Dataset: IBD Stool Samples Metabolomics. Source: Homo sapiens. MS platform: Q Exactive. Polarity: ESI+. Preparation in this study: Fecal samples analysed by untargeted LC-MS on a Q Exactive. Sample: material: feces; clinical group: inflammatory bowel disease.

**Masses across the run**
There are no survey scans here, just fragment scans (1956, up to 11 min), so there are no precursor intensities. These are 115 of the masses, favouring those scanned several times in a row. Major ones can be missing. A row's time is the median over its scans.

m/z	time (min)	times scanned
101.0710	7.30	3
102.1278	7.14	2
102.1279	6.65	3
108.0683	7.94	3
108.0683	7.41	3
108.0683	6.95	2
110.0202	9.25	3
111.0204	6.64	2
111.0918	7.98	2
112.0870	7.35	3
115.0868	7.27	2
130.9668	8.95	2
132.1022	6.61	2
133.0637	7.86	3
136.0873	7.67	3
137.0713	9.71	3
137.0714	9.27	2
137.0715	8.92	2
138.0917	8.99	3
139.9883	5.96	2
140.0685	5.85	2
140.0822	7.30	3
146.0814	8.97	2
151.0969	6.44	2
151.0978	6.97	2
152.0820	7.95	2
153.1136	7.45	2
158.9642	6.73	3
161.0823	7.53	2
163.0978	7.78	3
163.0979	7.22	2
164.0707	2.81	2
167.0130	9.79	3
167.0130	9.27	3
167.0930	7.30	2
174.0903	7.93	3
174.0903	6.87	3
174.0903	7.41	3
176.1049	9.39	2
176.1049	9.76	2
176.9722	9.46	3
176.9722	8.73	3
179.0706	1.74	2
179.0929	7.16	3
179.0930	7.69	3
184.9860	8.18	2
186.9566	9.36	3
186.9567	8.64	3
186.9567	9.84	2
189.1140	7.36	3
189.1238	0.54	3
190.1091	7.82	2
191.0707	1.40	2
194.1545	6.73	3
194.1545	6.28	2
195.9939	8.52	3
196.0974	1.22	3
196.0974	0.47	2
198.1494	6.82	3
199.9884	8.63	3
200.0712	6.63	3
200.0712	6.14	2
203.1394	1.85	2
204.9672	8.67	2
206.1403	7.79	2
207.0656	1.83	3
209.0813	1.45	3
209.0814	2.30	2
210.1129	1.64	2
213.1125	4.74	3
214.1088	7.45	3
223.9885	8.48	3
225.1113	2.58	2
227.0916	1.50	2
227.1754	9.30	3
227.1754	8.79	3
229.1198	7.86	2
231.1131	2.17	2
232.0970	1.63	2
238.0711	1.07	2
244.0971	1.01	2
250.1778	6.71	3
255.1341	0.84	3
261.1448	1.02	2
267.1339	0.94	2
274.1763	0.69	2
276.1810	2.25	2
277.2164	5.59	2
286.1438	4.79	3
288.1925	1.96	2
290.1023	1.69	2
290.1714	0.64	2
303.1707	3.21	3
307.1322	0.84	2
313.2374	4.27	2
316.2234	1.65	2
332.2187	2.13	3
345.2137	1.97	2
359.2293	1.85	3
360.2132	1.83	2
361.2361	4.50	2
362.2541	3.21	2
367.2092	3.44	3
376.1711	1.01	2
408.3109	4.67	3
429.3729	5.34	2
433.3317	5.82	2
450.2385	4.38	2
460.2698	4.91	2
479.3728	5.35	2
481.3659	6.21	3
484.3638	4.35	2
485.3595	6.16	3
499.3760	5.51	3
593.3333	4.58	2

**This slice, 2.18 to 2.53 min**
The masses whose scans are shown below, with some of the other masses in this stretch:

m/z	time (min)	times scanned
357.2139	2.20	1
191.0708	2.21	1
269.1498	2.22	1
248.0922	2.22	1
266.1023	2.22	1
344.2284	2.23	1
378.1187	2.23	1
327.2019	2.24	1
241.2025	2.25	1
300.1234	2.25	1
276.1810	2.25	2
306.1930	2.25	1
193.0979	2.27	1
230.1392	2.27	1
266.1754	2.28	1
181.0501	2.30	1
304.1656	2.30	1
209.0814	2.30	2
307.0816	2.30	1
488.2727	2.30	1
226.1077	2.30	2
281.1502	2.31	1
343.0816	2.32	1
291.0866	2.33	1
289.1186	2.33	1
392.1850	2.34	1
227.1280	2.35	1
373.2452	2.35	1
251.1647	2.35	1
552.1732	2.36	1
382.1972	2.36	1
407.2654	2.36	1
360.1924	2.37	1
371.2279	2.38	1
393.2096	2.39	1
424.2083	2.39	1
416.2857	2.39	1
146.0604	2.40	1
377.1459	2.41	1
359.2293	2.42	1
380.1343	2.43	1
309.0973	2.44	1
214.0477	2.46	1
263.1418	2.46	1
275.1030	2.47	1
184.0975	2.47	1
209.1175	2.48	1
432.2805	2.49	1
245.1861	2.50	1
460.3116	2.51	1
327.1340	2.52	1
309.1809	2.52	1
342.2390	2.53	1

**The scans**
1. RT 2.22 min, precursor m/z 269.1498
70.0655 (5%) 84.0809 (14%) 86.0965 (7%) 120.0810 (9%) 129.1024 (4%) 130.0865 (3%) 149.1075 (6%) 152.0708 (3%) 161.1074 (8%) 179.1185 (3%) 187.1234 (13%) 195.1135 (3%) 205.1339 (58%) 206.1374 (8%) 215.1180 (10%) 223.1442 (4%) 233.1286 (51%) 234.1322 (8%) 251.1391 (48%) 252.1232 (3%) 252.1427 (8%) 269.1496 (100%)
Ion C13H21N2O4+, likely [M+H]+ of C13H20N2O4; structure open. Estimated probability 0.75.
Peaks: m/z 269.1496 C13H21N2O4+ (precursor); m/z 252.1232 C13H18NO4+ (loss of NH3); m/z 251.1391 C13H19N2O3+ (loss of H2O); m/z 233.1286 C13H17N2O2+ (loss of 2 H2O); m/z 223.1442 C12H19N2O2+ (loss of CH2O2); m/z 215.1180 C13H15N2O+ (loss of 3 H2O); m/z 205.1339 C12H17N2O+ (loss of CH2O2 + H2O); m/z 195.1135 C10H15N2O2+ (loss of C3H6O2); m/z 187.1234 C12H15N2+; m/z 179.1185 C10H15N2O+ (loss of C3H6O3); m/z 161.1074 C10H13N2+; m/z 152.0708 C8H10NO2+; m/z 149.1075 C9H13N2+; m/z 130.0865 C6H12NO2+; m/z 129.1024 C6H13N2O+; m/z 120.0810 C8H10N+; m/z 86.0965 C5H12N+; m/z 84.0809 C5H10N+; m/z 70.0655 C4H8N+

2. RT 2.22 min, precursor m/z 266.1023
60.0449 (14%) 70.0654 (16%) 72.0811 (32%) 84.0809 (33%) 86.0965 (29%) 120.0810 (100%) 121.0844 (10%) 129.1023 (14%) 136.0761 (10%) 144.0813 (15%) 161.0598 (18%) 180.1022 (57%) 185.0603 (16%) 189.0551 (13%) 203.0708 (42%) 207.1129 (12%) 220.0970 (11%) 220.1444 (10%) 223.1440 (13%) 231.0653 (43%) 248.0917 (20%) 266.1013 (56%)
Ion C13H16NO5+, likely [M+H]+ of C13H15NO5; structure open. Estimated probability 0.82.
Peaks: m/z 266.1013 C13H16NO5+ (precursor); m/z 248.0917 C13H14NO4+ (loss of H2O); m/z 231.0653 C13H11O4+ (loss of H2O + NH3); m/z 220.0970 C12H14NO3+ (loss of CH2O2); m/z 203.0708 C12H11O3+ (loss of CH5NO2); m/z 189.0551 C11H9O3+ (loss of C2H7NO2); m/z 185.0603 C12H9O2+; m/z 180.1022 C10H14NO2+ (loss of C3H2O3); m/z 161.0598 C10H9O2+; m/z 144.0813 C10H10N+; m/z 136.0761 C8H10NO+; m/z 120.0810 C8H10N+; m/z 86.0965 C5H12N+; m/z 84.0809 C5H10N+; m/z 72.0811 C4H10N+; m/z 70.0654 C4H8N+; m/z 60.0449 C2H6NO+

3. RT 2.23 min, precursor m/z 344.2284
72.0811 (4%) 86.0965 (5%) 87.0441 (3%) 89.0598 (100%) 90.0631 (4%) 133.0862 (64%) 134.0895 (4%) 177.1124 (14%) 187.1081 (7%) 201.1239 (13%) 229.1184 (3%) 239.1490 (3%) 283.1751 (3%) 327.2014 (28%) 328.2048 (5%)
[M+NH4]+ of C14H30O8: heptaethylene glycol, OCCOCCOCCOCCOCCOCCOCCO. Estimated probability 0.95. Class: Organooxygen compounds.
Possible structures for C14H30O8 [M+NH4]+ (probability): heptaethylene glycol, OCCOCCOCCOCCOCCOCCOCCO 0.95; none of these 0.05
Peaks: m/z 327.2014 C14H31O8+ (loss of NH3); m/z 177.1124 C8H17O4+; m/z 133.0862 C6H13O3+; m/z 89.0598 C4H9O2+

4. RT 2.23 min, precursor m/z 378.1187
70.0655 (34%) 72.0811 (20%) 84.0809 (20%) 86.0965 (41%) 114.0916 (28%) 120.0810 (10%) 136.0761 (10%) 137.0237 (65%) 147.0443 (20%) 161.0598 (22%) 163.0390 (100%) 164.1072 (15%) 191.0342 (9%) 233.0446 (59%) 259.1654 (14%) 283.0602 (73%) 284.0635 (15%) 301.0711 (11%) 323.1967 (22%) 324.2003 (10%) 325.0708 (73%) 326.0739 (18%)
Ion formula C18H20NO8+; adduct and structure open. Estimated probability 0.99.
Peaks: m/z 325.0708 C18H13O6+ (loss of 2 H2O + NH3); m/z 301.0711 C16H13O6+ (loss of C2H7NO2); m/z 283.0602 C16H11O5+; m/z 233.0446 C12H9O5+; m/z 191.0342 C10H7O4+; m/z 164.1072 C10H14NO+; m/z 163.0390 C9H7O3+; m/z 161.0598 C10H9O2+; m/z 147.0443 C9H7O2+; m/z 137.0237 C7H5O3+

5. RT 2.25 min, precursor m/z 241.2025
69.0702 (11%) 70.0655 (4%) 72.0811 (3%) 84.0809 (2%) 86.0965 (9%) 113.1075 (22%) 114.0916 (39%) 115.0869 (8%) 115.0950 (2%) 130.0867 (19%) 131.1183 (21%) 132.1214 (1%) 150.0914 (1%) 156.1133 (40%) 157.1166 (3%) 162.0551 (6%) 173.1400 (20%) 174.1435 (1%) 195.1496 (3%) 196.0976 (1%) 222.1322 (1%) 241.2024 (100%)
Ion C12H25N4O+, likely [M+H]+ of C12H24N4O; structure open. Estimated probability 0.95. Class: Carboxylic acids and derivatives.
Possible structures for C12H24N4O [M+H]+ (probability): CC(=O)NCCCCNC(N)=NCC=C(C)C 0.29; CC(=O)NCCCCN(CC=C(C)C)C(=N)N 0.24; none of these 0.47
Peaks: m/z 241.2024 C12H25N4O+ (precursor); m/z 195.1496 C11H19N2O+ (loss of CH6N2); m/z 173.1400 C7H17N4O+ (loss of C5H8); m/z 156.1133 C7H14N3O+ (loss of C5H11N); m/z 131.1183 C6H15N2O+; m/z 115.0869 C5H11N2O+; m/z 114.0916 C6H12NO+; m/z 113.1075 C6H13N2+; m/z 86.0965 C5H12N+; m/z 84.0809 C5H10N+; m/z 72.0811 C4H10N+; m/z 70.0655 C4H8N+; m/z 69.0702 C5H9+

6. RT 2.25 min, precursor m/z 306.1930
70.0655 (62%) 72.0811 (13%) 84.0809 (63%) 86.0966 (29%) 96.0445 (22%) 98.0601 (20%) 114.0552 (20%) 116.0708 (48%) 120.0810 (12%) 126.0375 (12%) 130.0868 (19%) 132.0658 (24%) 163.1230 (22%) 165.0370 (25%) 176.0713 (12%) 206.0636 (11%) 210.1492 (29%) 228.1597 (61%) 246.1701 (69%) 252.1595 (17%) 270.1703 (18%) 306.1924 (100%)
By mass alone: 163.1230 C10H15N2+, 132.0658 C5H10NO3+, 130.0868 C6H12NO2+, 120.0810 C8H10N+, 116.0708 C5H10NO2+, 114.0552 C5H8NO2+, 98.0601 C5H8NO+, 96.0445 C5H6NO+, 86.0966 C5H12N+, 84.0809 C5H10N+, 72.0811 C4H10N+, 70.0655 C4H8N+. Often a marker: 120.0810 (phenylalanine immonium), 86.0966 (leucine or isoleucine immonium), 84.0809 (lysine or pipecolate immonium); isomers are possible. Formula: undetermined. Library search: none.

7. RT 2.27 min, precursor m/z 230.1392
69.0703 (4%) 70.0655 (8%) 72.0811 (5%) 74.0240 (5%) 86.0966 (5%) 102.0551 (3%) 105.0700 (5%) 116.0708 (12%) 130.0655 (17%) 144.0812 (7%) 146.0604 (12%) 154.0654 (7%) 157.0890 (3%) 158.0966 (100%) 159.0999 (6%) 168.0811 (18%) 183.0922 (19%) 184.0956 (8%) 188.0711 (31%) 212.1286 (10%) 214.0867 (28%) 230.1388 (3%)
Ion formula probably C11H20NO4+. This scan alone may not settle the call. Estimated probability 0.80.
Peaks: m/z 230.1388 C11H20NO4+ (precursor); m/z 212.1286 C11H18NO3+ (loss of H2O); m/z 158.0966 C11H12N+; m/z 146.0604 C9H8NO+; m/z 144.0812 C10H10N+; m/z 130.0655 C9H8N+; m/z 116.0708 C5H10NO2+; m/z 105.0700 C8H9+; m/z 86.0966 C5H12N+; m/z 74.0240 C2H4NO2+; m/z 72.0811 C4H10N+; m/z 70.0655 C4H8N+

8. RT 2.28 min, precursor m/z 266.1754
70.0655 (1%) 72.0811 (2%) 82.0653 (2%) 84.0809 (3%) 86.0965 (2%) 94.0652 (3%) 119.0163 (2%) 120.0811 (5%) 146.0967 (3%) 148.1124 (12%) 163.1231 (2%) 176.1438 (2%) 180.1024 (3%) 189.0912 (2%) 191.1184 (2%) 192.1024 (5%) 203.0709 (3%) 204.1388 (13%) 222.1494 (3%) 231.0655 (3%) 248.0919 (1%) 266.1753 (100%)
Ion formula C15H24NO3+; adduct and structure open. Estimated probability 0.99.
Peaks: m/z 266.1753 C15H24NO3+ (precursor); m/z 222.1494 C13H20NO2+ (loss of C2H4O); m/z 204.1388 C13H18NO+ (loss of C2H6O2); m/z 192.1024 C11H14NO2+ (loss of C4H10O); m/z 189.0912 C12H13O2+; m/z 180.1024 C10H14NO2+ (loss of C5H10O); m/z 176.1438 C12H18N+ (loss of C3H6O3); m/z 148.1124 C10H14N+; m/z 146.0967 C10H12N+; m/z 120.0811 C8H10N+; m/z 94.0652 C6H8N+; m/z 86.0965 C5H12N+; m/z 84.0809 C5H10N+; m/z 82.0653 C5H8N+; m/z 72.0811 C4H10N+; m/z 70.0655 C4H8N+

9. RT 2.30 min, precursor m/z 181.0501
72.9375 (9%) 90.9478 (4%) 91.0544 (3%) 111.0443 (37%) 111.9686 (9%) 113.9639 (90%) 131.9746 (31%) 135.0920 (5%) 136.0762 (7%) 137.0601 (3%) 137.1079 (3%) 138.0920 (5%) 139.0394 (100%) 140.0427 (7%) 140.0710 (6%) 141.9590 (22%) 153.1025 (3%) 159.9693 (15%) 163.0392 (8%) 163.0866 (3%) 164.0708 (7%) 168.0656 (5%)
Ion C9H9O4+, likely [M+H]+ of C9H8O4; structure open. Some main peaks are unassigned, so the spectrum may be mixed.

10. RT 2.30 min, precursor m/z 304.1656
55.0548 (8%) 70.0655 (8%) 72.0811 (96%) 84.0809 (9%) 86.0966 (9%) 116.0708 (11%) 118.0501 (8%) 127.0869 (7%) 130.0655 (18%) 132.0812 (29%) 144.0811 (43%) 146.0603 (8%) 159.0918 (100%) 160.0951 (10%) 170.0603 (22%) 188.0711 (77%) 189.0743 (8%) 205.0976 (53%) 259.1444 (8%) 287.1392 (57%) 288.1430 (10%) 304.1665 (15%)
Formula C16H21N3O3, ion [M+H]+. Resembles Val-trp (CC(C)C(N)C(=O)NC(Cc1c[nH]c2ccccc12)C(=O)O) but not peak for peak; possibly an isomer. Compound class: Organic acids and derivatives / Carboxylic acids and derivatives.
Peaks: m/z 304.1665 C16H22N3O3+ (precursor); m/z 287.1392 C16H19N2O3+ (loss of NH3); m/z 205.0976 C11H13N2O2+ (loss of C5H9NO); m/z 188.0711 C11H10NO2+; m/z 170.0603 C11H8NO+; m/z 159.0918 C10H11N2+; m/z 146.0603 C9H8NO+; m/z 144.0811 C10H10N+; m/z 132.0812 C9H10N+; m/z 130.0655 C9H8N+; m/z 127.0869 C6H11N2O+; m/z 116.0708 C5H10NO2+; m/z 86.0966 C5H12N+; m/z 84.0809 C5H10N+; m/z 72.0811 C4H10N+; m/z 70.0655 C4H8N+; m/z 55.0548 C4H7+

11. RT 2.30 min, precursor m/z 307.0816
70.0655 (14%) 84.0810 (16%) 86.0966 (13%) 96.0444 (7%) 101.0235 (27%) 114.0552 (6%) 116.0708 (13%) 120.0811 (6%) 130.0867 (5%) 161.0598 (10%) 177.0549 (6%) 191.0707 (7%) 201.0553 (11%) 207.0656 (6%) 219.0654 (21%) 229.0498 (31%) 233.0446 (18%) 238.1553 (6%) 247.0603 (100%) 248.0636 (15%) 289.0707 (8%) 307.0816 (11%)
Formula only (level 4): ion C15H15O7+; adduct uncertain.
Peaks: m/z 307.0816 C15H15O7+ (precursor); m/z 289.0707 C15H13O6+ (loss of H2O); m/z 247.0603 C13H11O5+ (loss of C2H4O2); m/z 233.0446 C12H9O5+ (loss of C3H6O2); m/z 229.0498 C13H9O4+ (loss of C2H6O3); m/z 219.0654 C12H11O4+ (loss of C3H4O3); m/z 207.0656 C11H11O4+; m/z 201.0553 C12H9O3+; m/z 191.0707 C11H11O3+; m/z 177.0549 C10H9O3+; m/z 161.0598 C10H9O2+; m/z 101.0235 C4H5O3+

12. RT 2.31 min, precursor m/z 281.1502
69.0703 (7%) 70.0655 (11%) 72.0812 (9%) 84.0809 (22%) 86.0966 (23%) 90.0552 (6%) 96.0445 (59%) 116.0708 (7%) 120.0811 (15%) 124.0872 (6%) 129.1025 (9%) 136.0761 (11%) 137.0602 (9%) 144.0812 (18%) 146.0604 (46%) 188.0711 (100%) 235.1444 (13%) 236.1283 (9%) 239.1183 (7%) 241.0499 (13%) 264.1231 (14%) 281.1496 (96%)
Ion C14H21N2O4+, likely [M+H]+ of C14H20N2O4; structure open. Estimated probability 0.82.
Possible structures for C14H20N2O4 [M+H]+ (probability): 3-methyl-2-(2-pyridin-3-yloxypropanoylamino)pentanoic acid, CCC(C)C(NC(=O)C(C)Oc1cccnc1)C(=O)O 0.19; none of these 0.81
Peaks: m/z 281.1496 C14H21N2O4+ (precursor); m/z 264.1231 C14H18NO4+ (loss of NH3); m/z 236.1283 C13H18NO3+ (loss of CH3NO); m/z 235.1444 C13H19N2O2+ (loss of CH2O2); m/z 188.0711 C11H10NO2+; m/z 146.0604 C9H8NO+; m/z 144.0812 C10H10N+; m/z 137.0602 C8H9O2+; m/z 136.0761 C8H10NO+; m/z 129.1025 C6H13N2O+; m/z 120.0811 C8H10N+; m/z 116.0708 C5H10NO2+; m/z 96.0445 C5H6NO+; m/z 90.0552 C3H8NO2+; m/z 86.0966 C5H12N+; m/z 84.0809 C5H10N+; m/z 72.0812 C4H10N+; m/z 70.0655 C4H8N+; m/z 69.0703 C5H9+

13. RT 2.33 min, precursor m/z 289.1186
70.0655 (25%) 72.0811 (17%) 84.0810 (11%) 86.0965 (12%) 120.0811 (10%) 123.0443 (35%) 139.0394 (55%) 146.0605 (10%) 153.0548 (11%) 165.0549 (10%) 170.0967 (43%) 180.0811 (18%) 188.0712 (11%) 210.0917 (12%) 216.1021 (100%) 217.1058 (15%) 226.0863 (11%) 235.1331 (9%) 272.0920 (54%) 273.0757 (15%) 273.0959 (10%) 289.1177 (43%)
Ion formula C15H17N2O4+; adduct and structure open. Estimated probability 0.92.
Peaks: m/z 289.1177 C15H17N2O4+ (precursor); m/z 272.0920 C15H14NO4+ (loss of NH3); m/z 226.0863 C14H12NO2+ (loss of CH5NO2); m/z 216.1021 C13H14NO2+ (loss of C2H3NO2); m/z 210.0917 C14H12NO+ (loss of CH5NO3); m/z 188.0712 C11H10NO2+; m/z 180.0811 C13H10N+; m/z 170.0967 C12H12N+; m/z 165.0549 C9H9O3+; m/z 153.0548 C8H9O3+; m/z 146.0605 C9H8NO+; m/z 139.0394 C7H7O3+; m/z 123.0443 C7H7O2+; m/z 120.0811 C8H10N+; m/z 86.0965 C5H12N+; m/z 84.0810 C5H10N+; m/z 72.0811 C4H10N+; m/z 70.0655 C4H8N+

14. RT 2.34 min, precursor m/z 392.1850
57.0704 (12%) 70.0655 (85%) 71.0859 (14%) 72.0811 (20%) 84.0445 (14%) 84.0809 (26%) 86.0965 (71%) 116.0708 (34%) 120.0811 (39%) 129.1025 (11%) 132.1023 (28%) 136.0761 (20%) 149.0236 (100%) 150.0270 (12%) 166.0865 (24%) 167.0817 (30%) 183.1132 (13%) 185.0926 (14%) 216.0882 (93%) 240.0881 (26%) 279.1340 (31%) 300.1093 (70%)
By mass alone: 167.0817 C8H11N2O2+, 136.0761 C8H10NO+, 132.1023 C6H14NO2+, 129.1025 C6H13N2O+, 120.0811 C8H10N+, 116.0708 C5H10NO2+, 86.0965 C5H12N+, 84.0809 C5H10N+, 84.0445 C4H6NO+, 72.0811 C4H10N+, 71.0859 C5H11+, 70.0655 C4H8N+, 57.0704 C4H9+. Often a marker: 136.0761 (tyrosine immonium), 120.0811 (phenylalanine immonium), 86.0965 (leucine or isoleucine immonium); isomers are possible. Formula: undetermined. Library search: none.

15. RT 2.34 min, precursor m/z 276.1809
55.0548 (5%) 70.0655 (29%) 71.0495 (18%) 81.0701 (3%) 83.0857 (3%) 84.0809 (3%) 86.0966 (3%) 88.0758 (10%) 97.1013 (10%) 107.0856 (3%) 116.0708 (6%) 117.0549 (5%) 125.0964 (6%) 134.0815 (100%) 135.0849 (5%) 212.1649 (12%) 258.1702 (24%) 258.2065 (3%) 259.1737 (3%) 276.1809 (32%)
Ion C13H26NO5+, likely [M+H]+ of C13H25NO5; structure open. Estimated probability 0.99.
Peaks: m/z 276.1809 C13H26NO5+ (precursor); m/z 258.1702 C13H24NO4+ (loss of H2O); m/z 212.1649 C12H22NO2+ (loss of CH2O2 + H2O); m/z 134.0815 C5H12NO3+; m/z 125.0964 C8H13O+; m/z 117.0549 C5H9O3+; m/z 116.0708 C5H10NO2+; m/z 97.1013 C7H13+; m/z 88.0758 C4H10NO+; m/z 71.0495 C4H7O+; m/z 70.0655 C4H8N+; m/z 55.0548 C4H7+

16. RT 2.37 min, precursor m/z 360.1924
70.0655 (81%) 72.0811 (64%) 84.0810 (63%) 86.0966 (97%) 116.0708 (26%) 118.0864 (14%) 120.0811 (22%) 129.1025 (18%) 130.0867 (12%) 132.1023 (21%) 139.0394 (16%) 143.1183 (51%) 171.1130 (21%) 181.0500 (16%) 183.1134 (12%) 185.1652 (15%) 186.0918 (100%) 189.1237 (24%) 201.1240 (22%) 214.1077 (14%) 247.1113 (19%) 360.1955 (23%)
Ion formula C19H26N3O4+; adduct and structure open. Estimated probability 0.92.
Peaks: m/z 360.1955 C19H26N3O4+ (precursor); m/z 247.1113 C18H15O+; m/z 214.1077 C10H16NO4+; m/z 201.1240 C9H17N2O3+; m/z 189.1237 C8H17N2O3+; m/z 186.0918 C12H12NO+; m/z 185.1652 C10H21N2O+; m/z 183.1134 C9H15N2O2+; m/z 181.0500 C9H9O4+; m/z 171.1130 C8H15N2O2+; m/z 143.1183 C7H15N2O+; m/z 139.0394 C7H7O3+; m/z 132.1023 C6H14NO2+; m/z 130.0867 C6H12NO2+; m/z 129.1025 C6H13N2O+; m/z 120.0811 C8H10N+; m/z 118.0864 C5H12NO2+; m/z 116.0708 C5H10NO2+; m/z 86.0966 C5H12N+; m/z 84.0810 C5H10N+; m/z 72.0811 C4H10N+; m/z 70.0655 C4H8N+

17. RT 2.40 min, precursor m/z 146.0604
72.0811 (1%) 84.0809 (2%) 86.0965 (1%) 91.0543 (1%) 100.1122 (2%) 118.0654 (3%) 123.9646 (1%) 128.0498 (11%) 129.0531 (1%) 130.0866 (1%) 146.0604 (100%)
Ion formula C9H8NO+; adduct and structure open. Estimated probability 0.96.
Peaks: m/z 146.0604 C9H8NO+ (precursor); m/z 128.0498 C9H6N+ (loss of H2O); m/z 118.0654 C8H8N+ (loss of CO); m/z 91.0543 C7H7+ (loss of C2HNO)

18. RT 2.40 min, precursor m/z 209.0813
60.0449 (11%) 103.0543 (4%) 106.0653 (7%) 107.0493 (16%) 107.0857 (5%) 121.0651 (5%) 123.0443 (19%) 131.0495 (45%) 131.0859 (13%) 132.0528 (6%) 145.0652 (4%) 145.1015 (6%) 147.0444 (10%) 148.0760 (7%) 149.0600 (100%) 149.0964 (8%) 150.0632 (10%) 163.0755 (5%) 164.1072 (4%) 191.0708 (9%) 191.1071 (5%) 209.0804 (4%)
Ion formula C11H13O4+; adduct and structure open. Estimated probability 1.00.
Peaks: m/z 209.0804 C11H13O4+ (precursor); m/z 191.0708 C11H11O3+ (loss of H2O); m/z 163.0755 C10H11O2+ (loss of CH2O2); m/z 149.0600 C9H9O2+ (loss of C2H4O2); m/z 147.0444 C9H7O2+ (loss of C2H6O2); m/z 131.0859 C10H11+ (loss of CH2O4); m/z 131.0495 C9H7O+ (loss of C2H6O3); m/z 123.0443 C7H7O2+ (loss of C4H6O2); m/z 121.0651 C8H9O+ (loss of C3H4O3); m/z 107.0857 C8H11+; m/z 107.0493 C7H7O+; m/z 103.0543 C8H7+

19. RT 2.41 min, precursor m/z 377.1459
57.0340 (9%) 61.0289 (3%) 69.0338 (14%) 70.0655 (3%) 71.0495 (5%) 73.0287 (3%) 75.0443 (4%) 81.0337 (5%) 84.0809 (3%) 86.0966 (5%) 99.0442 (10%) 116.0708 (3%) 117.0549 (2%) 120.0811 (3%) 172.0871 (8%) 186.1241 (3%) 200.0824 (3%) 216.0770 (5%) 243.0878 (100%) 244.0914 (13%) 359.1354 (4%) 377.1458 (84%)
C17H20N4O6, seen as [M+H]+. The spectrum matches Riboflavin, Cc1cc2nc3c(=O)[nH]c(=O)nc-3n(CC(O)C(O)C(O)CO)c2cc1C (MSI level 2). Class: Organoheterocyclic compounds > Pteridines and derivatives.
Peaks: m/z 377.1458 C17H21N4O6+ (precursor); m/z 359.1354 C17H19N4O5+ (loss of H2O); m/z 243.0878 C12H11N4O2+; m/z 216.0770 C11H10N3O2+; m/z 200.0824 C11H10N3O+; m/z 172.0871 C10H10N3+; m/z 117.0549 C5H9O3+; m/z 99.0442 C5H7O2+; m/z 81.0337 C5H5O+; m/z 75.0443 C3H7O2+; m/z 73.0287 C3H5O2+; m/z 71.0495 C4H7O+; m/z 69.0338 C4H5O+; m/z 61.0289 C2H5O2+; m/z 57.0340 C3H5O+

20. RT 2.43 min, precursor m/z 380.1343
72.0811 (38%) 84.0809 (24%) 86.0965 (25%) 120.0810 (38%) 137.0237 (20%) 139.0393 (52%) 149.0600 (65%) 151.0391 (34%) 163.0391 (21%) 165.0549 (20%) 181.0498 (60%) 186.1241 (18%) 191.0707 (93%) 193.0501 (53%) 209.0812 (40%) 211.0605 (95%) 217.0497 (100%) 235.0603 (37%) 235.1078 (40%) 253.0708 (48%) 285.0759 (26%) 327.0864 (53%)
Ion formula C18H22NO8+; adduct and structure open. Estimated probability 0.99.
Peaks: m/z 327.0864 C18H15O6+ (loss of 2 H2O + NH3); m/z 285.0759 C16H13O5+; m/z 253.0708 C12H13O6+; m/z 235.0603 C12H11O5+; m/z 217.0497 C12H9O4+; m/z 211.0605 C10H11O5+; m/z 209.0812 C11H13O4+; m/z 193.0501 C10H9O4+; m/z 191.0707 C11H11O3+; m/z 181.0498 C9H9O4+; m/z 165.0549 C9H9O3+; m/z 163.0391 C9H7O3+; m/z 151.0391 C8H7O3+; m/z 149.0600 C9H9O2+; m/z 139.0393 C7H7O3+; m/z 137.0237 C7H5O3+

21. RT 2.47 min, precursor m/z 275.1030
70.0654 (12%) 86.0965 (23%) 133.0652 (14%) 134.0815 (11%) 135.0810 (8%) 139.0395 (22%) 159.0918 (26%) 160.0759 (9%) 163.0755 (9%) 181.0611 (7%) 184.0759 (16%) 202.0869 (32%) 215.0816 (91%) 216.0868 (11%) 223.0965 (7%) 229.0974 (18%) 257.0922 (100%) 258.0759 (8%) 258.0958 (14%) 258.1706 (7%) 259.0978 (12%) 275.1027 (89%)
Ion formula C14H15N2O4+; adduct and structure open. Estimated probability 0.99.
Peaks: m/z 275.1027 C14H15N2O4+ (precursor); m/z 258.0759 C14H12NO4+ (loss of NH3); m/z 257.0922 C14H13N2O3+ (loss of H2O); m/z 229.0974 C13H13N2O2+ (loss of CH2O2); m/z 215.0816 C12H11N2O2+ (loss of C2H4O2); m/z 202.0869 C12H12NO2+ (loss of C2H3NO2); m/z 184.0759 C12H10NO+ (loss of C2H5NO3); m/z 181.0611 C8H9N2O3+ (loss of C6H6O); m/z 163.0755 C10H11O2+; m/z 160.0759 C10H10NO+; m/z 159.0918 C10H11N2+; m/z 139.0395 C7H7O3+; m/z 135.0810 C9H11O+; m/z 133.0652 C9H9O+; m/z 70.0654 C4H8N+

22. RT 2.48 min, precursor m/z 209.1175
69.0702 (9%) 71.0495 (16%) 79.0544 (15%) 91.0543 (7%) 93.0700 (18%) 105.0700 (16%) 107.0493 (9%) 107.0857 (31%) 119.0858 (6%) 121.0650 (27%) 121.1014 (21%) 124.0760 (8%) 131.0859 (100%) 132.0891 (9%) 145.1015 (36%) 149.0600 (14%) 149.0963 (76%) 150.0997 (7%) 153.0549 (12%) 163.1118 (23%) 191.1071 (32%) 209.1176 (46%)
Ion formula C12H17O3+; adduct and structure open. Estimated probability 1.00.
Peaks: m/z 209.1176 C12H17O3+ (precursor); m/z 191.1071 C12H15O2+ (loss of H2O); m/z 163.1118 C11H15O+ (loss of CH2O2); m/z 153.0549 C8H9O3+ (loss of C4H8); m/z 149.0963 C10H13O+ (loss of C2H4O2); m/z 149.0600 C9H9O2+ (loss of C3H8O); m/z 145.1015 C11H13+ (loss of CH2O2 + H2O); m/z 131.0859 C10H11+ (loss of C2H6O3); m/z 121.1014 C9H13+ (loss of C3H4O3); m/z 121.0650 C8H9O+ (loss of C4H8O2); m/z 119.0858 C9H11+ (loss of C3H6O3); m/z 107.0857 C8H11+; m/z 107.0493 C7H7O+; m/z 105.0700 C8H9+; m/z 93.0700 C7H9+; m/z 91.0543 C7H7+; m/z 79.0544 C6H7+; m/z 71.0495 C4H7O+; m/z 69.0702 C5H9+

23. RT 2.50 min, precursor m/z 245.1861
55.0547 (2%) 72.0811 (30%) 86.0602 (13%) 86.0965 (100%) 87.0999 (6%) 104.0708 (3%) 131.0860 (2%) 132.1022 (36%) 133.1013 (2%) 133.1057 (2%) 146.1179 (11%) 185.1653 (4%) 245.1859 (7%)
Ion C12H25N2O3+, likely [M+H]+ of C12H24N2O3; structure open. Estimated probability 0.96. Class: Carboxylic acids and derivatives.
Peaks: m/z 245.1859 C12H25N2O3+ (precursor); m/z 146.1179 C7H16NO2+ (loss of C5H9NO); m/z 132.1022 C6H14NO2+; m/z 86.0965 C5H12N+; m/z 86.0602 C4H8NO+; m/z 72.0811 C4H10N+

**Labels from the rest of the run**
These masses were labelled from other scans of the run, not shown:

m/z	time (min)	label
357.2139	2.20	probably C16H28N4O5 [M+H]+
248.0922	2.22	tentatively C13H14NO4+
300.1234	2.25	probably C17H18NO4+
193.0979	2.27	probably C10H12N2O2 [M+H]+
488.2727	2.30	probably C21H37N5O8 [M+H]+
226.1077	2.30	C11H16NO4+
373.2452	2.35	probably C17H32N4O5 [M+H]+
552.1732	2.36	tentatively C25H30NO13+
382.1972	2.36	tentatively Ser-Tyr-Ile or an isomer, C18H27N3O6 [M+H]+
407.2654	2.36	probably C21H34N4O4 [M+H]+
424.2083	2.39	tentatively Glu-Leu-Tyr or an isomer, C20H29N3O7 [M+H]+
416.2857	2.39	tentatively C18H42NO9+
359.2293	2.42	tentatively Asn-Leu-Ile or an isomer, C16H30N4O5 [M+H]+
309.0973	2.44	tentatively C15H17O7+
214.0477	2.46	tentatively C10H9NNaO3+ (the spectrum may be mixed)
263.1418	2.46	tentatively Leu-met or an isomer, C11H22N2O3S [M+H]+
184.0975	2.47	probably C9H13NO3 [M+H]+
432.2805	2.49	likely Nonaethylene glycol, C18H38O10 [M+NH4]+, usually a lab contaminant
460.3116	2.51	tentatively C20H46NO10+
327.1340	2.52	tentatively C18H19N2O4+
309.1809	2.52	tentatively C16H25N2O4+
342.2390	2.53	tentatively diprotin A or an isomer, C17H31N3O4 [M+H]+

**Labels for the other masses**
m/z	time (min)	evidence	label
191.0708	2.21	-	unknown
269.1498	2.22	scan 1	probably C13H20N2O4 [M+H]+
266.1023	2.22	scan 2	probably C13H15NO5 [M+H]+
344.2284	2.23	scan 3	heptaethylene glycol, C14H30O8 [M+NH4]+, usually a lab contaminant
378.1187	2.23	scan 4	C18H20NO8+
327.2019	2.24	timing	probably [M+H]+ of the molecule that gives 344.2284 (heptaethylene glycol), usually a lab contaminant
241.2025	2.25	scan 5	probably C12H24N4O [M+H]+
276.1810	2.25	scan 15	probably C13H25NO5 [M+H]+
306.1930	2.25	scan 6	unknown
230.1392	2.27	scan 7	tentatively C11H20NO4+
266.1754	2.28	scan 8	C15H24NO3+
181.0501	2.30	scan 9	probably C9H8O4 [M+H]+ (the spectrum may be mixed)
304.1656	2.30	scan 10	tentatively Val-trp or an isomer, C16H21N3O3 [M+H]+
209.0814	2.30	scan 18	C11H13O4+
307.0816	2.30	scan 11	C15H15O7+
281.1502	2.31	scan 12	probably C14H20N2O4 [M+H]+
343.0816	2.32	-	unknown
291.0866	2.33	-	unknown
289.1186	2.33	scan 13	C15H17N2O4+
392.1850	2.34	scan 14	unknown
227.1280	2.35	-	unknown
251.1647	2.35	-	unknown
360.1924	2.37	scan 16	C19H26N3O4+
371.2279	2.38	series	probably an ethoxylated polymer, in a series with steps of C2H4O
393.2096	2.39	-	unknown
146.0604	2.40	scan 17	C9H8NO+
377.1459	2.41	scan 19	putatively Riboflavin, C17H20N4O6 [M+H]+
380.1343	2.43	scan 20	C18H22NO8+
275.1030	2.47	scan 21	C14H15N2O4+
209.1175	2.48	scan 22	C12H17O3+
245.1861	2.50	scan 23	probably C12H24N2O3 [M+H]+

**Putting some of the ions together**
- At 2.23 min, 2 masses probably come from one molecule, heptaethylene glycol (C14H30O8), usually a lab contaminant: 344.2284 [M+NH4]+ and 327.2019 [M+H]+.